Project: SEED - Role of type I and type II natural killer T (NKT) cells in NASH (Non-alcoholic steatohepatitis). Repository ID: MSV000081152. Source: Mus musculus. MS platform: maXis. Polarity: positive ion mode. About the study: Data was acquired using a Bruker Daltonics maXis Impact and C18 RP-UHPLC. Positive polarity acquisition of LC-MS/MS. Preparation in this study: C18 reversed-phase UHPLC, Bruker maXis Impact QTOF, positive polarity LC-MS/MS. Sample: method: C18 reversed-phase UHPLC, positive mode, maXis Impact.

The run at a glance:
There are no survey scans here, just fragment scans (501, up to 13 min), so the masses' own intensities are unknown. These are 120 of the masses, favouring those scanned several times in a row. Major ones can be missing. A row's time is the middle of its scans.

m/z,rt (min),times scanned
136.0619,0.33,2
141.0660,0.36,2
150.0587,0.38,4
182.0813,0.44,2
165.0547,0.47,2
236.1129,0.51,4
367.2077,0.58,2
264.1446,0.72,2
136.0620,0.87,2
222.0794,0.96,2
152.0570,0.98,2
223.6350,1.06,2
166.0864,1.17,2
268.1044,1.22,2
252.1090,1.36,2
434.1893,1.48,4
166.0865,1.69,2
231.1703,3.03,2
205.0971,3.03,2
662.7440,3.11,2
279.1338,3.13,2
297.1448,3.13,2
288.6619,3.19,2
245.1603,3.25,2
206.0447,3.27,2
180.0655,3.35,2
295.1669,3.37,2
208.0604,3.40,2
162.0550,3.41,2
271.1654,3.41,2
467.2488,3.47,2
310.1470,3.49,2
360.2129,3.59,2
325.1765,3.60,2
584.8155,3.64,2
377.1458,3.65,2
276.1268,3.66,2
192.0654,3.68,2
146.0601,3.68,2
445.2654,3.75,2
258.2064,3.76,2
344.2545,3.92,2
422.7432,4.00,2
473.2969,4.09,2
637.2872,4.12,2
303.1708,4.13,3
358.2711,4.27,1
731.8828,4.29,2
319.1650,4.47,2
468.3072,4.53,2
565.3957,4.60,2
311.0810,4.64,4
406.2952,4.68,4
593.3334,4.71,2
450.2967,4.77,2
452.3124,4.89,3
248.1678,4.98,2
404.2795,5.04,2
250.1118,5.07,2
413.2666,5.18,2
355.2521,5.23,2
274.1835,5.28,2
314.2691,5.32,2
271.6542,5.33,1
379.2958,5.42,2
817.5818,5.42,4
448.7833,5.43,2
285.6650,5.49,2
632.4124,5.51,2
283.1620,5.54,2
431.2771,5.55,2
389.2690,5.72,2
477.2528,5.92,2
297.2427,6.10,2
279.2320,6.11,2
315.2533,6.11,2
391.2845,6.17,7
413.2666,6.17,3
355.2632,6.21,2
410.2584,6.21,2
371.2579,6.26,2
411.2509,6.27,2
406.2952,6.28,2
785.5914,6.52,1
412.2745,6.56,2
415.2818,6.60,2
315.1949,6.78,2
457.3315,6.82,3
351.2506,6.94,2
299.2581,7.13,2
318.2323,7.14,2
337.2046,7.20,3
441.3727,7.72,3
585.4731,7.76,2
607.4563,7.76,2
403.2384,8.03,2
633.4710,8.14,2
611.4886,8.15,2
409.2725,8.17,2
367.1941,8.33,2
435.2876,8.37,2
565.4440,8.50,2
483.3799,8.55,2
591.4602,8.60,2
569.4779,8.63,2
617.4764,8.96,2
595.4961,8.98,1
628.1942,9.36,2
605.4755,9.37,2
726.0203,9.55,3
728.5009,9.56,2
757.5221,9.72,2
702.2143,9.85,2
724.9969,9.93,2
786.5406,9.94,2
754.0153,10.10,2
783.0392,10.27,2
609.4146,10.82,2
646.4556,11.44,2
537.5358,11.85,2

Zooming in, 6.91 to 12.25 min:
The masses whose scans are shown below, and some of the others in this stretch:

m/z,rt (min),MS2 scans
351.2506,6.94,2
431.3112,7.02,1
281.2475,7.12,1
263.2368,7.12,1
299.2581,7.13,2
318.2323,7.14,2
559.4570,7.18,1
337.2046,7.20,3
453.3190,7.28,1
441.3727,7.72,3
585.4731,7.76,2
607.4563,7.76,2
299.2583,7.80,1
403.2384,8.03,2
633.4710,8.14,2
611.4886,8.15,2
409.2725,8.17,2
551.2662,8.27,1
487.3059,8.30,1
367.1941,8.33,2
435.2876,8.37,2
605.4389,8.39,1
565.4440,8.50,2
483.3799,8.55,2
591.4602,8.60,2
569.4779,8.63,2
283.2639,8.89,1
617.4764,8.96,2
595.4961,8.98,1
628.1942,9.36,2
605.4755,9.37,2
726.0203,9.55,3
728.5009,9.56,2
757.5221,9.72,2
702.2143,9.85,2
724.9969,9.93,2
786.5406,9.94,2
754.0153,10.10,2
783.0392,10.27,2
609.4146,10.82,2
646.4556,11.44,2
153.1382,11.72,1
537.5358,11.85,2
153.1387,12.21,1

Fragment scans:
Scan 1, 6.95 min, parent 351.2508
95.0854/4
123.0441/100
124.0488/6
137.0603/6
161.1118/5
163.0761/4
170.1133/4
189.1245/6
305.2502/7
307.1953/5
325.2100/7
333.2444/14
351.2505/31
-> Ion formula probably C19H36NaO4+. This ion alone may not settle the call. (p = 0.76).
Annotated peaks: 351.2505 C19H36NaO4+ precursor; 189.1245 C11H18NaO+; 137.0603 C8H9O2+; 123.0441 C7H7O2+; 95.0854 C7H11+

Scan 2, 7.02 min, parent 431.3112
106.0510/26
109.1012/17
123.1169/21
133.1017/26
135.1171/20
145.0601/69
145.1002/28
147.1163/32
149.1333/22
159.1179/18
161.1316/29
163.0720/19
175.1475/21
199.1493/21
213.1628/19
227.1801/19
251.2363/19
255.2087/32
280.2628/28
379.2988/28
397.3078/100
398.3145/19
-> Likely formula C22H42N2O6 ([M+H]+, ion C22H43N2O6+). (p = 0.94). Class: Carboxylic acids and derivatives.
Annotated peaks: 280.2628 C18H34NO+; 251.2363 C17H31O+; 227.1801 C17H23+; 199.1493 C15H19+; 175.1475 C13H19+; 163.0720 C5H11N2O4+; 159.1179 C12H15+; 149.1333 C11H17+; 147.1163 C11H15+; 145.0601 C5H9N2O3+; 135.1171 C10H15+; 133.1017 C10H13+; 123.1169 C9H15+; 109.1012 C8H13+; 106.0510 C3H8NO3+

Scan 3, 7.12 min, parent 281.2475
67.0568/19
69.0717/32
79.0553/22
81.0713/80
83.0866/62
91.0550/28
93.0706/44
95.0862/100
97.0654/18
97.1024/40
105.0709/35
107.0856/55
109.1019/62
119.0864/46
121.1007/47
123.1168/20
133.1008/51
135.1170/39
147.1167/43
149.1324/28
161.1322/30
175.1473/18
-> Composition C18H33O2+; not identified further. (p = 1.00). Class: Fatty Acyls.
Annotated peaks: 149.1324 C11H17+; 147.1167 C11H15+; 135.1170 C10H15+; 133.1008 C10H13+; 123.1168 C9H15+; 121.1007 C9H13+; 119.0864 C9H11+; 109.1019 C8H13+; 107.0856 C8H11+; 105.0709 C8H9+; 97.0654 C6H9O+; 95.0862 C7H11+; 93.0706 C7H9+; 91.0550 C7H7+; 83.0866 C6H11+; 79.0553 C6H7+

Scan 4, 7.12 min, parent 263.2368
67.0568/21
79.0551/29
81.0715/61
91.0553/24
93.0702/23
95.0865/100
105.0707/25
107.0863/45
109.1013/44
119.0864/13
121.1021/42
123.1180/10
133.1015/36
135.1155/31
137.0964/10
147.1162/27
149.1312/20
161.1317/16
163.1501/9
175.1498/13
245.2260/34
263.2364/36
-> Composition C18H31O+; not identified further. (p = 1.00). Class: Fatty Acyls.
Annotated peaks: 263.2364 C18H31O+ precursor; 245.2260 C18H29+ loss of H2O; 147.1162 C11H15+; 137.0964 C9H13O+; 133.1015 C10H13+; 121.1021 C9H13+; 119.0864 C9H11+; 109.1013 C8H13+; 107.0863 C8H11+; 105.0707 C8H9+; 95.0865 C7H11+; 93.0702 C7H9+; 91.0553 C7H7+; 79.0551 C6H7+

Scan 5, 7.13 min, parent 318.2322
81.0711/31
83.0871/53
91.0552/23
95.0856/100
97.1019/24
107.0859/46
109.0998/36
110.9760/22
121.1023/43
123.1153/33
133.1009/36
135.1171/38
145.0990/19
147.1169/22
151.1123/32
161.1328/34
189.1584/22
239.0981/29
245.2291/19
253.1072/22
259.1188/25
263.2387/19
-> Small ions: 107.0859 C8H11+, 97.1019 C7H13+, 95.0856 C7H11+.

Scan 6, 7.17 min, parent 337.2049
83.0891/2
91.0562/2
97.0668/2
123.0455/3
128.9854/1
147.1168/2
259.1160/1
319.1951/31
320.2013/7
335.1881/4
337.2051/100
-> Mass differences fit H2O to 319.1951. Small ions: 147.1168 C11H15+.

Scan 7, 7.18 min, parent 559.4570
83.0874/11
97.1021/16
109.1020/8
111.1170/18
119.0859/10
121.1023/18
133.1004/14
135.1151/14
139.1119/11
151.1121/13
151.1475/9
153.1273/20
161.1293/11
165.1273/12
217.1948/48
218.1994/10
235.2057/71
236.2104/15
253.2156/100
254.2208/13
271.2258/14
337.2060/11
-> Ion formula probably C32H63O7+. (p = 0.53).
Ranked candidates for C32H62O7 [M+H]+: O=C(O)CCCCCCCCC(O)CCCCCCOC(=O)CCCCCCCCC(O)CCCCCCO 7%; O=C(O)CCCCCCCCC(CCCCCCO)OC(=O)CCCCCCCCC(O)CCCCCCO 6%; none of these 87%
Annotated peaks: 253.2156 C16H29O2+; 235.2057 C16H27O+; 217.1948 C16H25+; 165.1273 C11H17O+; 153.1273 C10H17O+; 151.1475 C11H19+; 151.1121 C10H15O+; 139.1119 C9H15O+; 133.1004 C10H13+; 121.1023 C9H13+; 119.0859 C9H11+; 111.1170 C8H15+; 109.1020 C8H13+; 97.1021 C7H13+

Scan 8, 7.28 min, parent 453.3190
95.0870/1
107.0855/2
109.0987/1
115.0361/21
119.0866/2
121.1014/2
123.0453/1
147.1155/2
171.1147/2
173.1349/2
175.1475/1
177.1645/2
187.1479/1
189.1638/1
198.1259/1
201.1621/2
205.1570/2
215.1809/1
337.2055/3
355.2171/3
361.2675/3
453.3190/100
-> Likely formula C24H46O6 ([M+Na]+, ion C24H46NaO6+). This scan alone may not settle the call. (p = 0.88).
Annotated peaks: 453.3190 C24H46NaO6+ precursor; 205.1570 C12H22NaO+; 189.1638 C14H21+; 187.1479 C14H19+; 177.1645 C13H21+; 175.1475 C13H19+; 121.1014 C9H13+; 119.0866 C9H11+; 115.0361 C3H8NaO3+; 107.0855 C8H11+

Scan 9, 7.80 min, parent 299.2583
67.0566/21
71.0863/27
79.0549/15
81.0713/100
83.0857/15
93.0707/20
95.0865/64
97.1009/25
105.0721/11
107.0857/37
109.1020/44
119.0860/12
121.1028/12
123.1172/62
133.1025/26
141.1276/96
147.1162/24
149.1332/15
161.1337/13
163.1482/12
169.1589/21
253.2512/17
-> Composition C18H35O3+; not identified further. (p = 1.00). Class: Fatty Acyls.
Annotated peaks: 169.1589 C11H21O+; 163.1482 C12H19+; 161.1337 C12H17+; 149.1332 C11H17+; 147.1162 C11H15+; 141.1276 C9H17O+; 123.1172 C9H15+; 119.0860 C9H11+; 109.1020 C8H13+; 107.0857 C8H11+; 97.1009 C7H13+; 95.0865 C7H11+; 93.0707 C7H9+; 83.0857 C6H11+; 79.0549 C6H7+; 71.0863 C5H11+

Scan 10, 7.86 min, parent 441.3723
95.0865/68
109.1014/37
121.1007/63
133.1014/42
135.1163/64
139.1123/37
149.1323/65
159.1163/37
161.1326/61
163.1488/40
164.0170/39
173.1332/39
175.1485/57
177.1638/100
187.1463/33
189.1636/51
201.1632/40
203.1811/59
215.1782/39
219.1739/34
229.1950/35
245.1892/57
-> Composition C30H49O2+; not identified further. (p = 1.00). Class: Prenol lipids.
Annotated peaks: 229.1950 C17H25+; 219.1739 C15H23O+; 201.1632 C15H21+; 189.1636 C14H21+; 177.1638 C13H21+; 175.1485 C13H19+; 173.1332 C13H17+; 163.1488 C12H19+; 161.1326 C12H17+; 159.1163 C12H15+; 149.1323 C11H17+; 139.1123 C9H15O+; 135.1163 C10H15+; 133.1014 C10H13+; 121.1007 C9H13+; 109.1014 C8H13+; 95.0865 C7H11+

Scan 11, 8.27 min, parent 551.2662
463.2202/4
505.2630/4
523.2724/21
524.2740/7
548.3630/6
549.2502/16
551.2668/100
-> Mass differences fit CO to 523.2724, CH2O2 to 505.2630.

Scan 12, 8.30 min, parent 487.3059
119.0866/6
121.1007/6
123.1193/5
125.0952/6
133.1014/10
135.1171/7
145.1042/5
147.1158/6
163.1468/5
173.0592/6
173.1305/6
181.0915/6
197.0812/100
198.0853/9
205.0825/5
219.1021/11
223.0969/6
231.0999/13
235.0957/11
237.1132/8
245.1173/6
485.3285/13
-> Ion formula probably C29H43O6+. (p = 0.84).
Annotated peaks: 245.1173 C15H17O3+; 237.1132 C13H17O4+; 223.0969 C12H15O4+; 219.1021 C13H15O3+; 197.0812 C10H13O4+; 173.0592 C11H9O2+; 135.1171 C10H15+; 133.1014 C10H13+; 121.1007 C9H13+; 119.0866 C9H11+

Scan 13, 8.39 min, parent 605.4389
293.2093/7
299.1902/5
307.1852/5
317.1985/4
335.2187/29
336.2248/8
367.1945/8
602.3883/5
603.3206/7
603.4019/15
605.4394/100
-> Ion formula probably C34H62NaO7+.

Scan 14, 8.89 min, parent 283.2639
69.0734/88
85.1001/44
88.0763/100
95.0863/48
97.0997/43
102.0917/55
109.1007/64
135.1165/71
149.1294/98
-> Ion formula probably C18H35O2+. This scan alone may not settle the call. Some main peaks are unassigned, so the spectrum may be mixed.

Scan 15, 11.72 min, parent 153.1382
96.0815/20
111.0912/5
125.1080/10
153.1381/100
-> Composition C9H17N2+; not identified further. (p = 0.99).
Annotated peaks: 153.1381 C9H17N2+ precursor; 125.1080 C7H13N2+ loss of C2H4; 111.0912 C6H11N2+ loss of C3H6; 96.0815 C6H10N+ loss of C3H7N

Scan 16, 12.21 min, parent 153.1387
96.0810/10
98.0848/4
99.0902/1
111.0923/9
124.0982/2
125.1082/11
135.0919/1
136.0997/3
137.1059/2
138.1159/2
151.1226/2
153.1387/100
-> Composition C9H17N2+; not identified further. (p = 1.00).
Annotated peaks: 153.1387 C9H17N2+ precursor; 125.1082 C7H13N2+ loss of C2H4; 111.0923 C6H11N2+ loss of C3H6; 96.0810 C6H10N+ loss of C3H7N

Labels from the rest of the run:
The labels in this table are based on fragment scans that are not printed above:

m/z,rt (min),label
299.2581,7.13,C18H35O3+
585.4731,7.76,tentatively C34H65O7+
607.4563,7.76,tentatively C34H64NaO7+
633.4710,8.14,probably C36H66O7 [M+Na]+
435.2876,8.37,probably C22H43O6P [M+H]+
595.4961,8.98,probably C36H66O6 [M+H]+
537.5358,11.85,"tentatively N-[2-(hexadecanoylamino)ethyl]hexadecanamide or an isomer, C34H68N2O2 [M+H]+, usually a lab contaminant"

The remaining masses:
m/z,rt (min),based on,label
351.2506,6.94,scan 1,tentatively C19H36NaO4+
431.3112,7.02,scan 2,probably C22H42N2O6 [M+H]+
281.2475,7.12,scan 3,C18H33O2+
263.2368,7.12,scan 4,C18H31O+
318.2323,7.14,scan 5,unlabelled
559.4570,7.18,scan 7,tentatively C32H63O7+
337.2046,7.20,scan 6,unlabelled
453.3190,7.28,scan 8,probably C24H46O6 [M+Na]+
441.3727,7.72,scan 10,C30H49O2+
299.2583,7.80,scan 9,C18H35O3+
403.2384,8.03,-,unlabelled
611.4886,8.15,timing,probably [M+H]+ of the molecule that gives 633.4710 (C36H66O7)
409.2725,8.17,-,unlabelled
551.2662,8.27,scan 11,unlabelled
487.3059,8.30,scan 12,tentatively C29H43O6+
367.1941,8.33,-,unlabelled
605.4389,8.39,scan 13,tentatively C34H62NaO7+
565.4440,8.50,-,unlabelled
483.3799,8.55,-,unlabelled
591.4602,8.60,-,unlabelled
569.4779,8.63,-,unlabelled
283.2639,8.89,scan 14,tentatively C18H35O2+ (the spectrum may be mixed)
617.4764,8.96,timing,probably [M+Na]+ of the molecule that gives 595.4961 (C36H66O6)
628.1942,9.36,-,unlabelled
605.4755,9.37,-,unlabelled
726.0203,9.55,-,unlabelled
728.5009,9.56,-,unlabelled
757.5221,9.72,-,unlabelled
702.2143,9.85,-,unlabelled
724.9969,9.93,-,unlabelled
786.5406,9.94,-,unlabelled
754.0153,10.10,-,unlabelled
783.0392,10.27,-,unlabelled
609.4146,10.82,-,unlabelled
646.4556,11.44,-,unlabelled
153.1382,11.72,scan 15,C9H17N2+
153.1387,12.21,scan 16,C9H17N2+

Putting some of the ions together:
- At 8.14 min, 2 masses probably come from one molecule, C36H66O7: 633.4710 [M+Na]+ and 611.4886 [M+H]+.
- At 8.98 min, 2 masses probably come from one molecule, C36H66O6: 595.4961 [M+H]+ and 617.4764 [M+Na]+.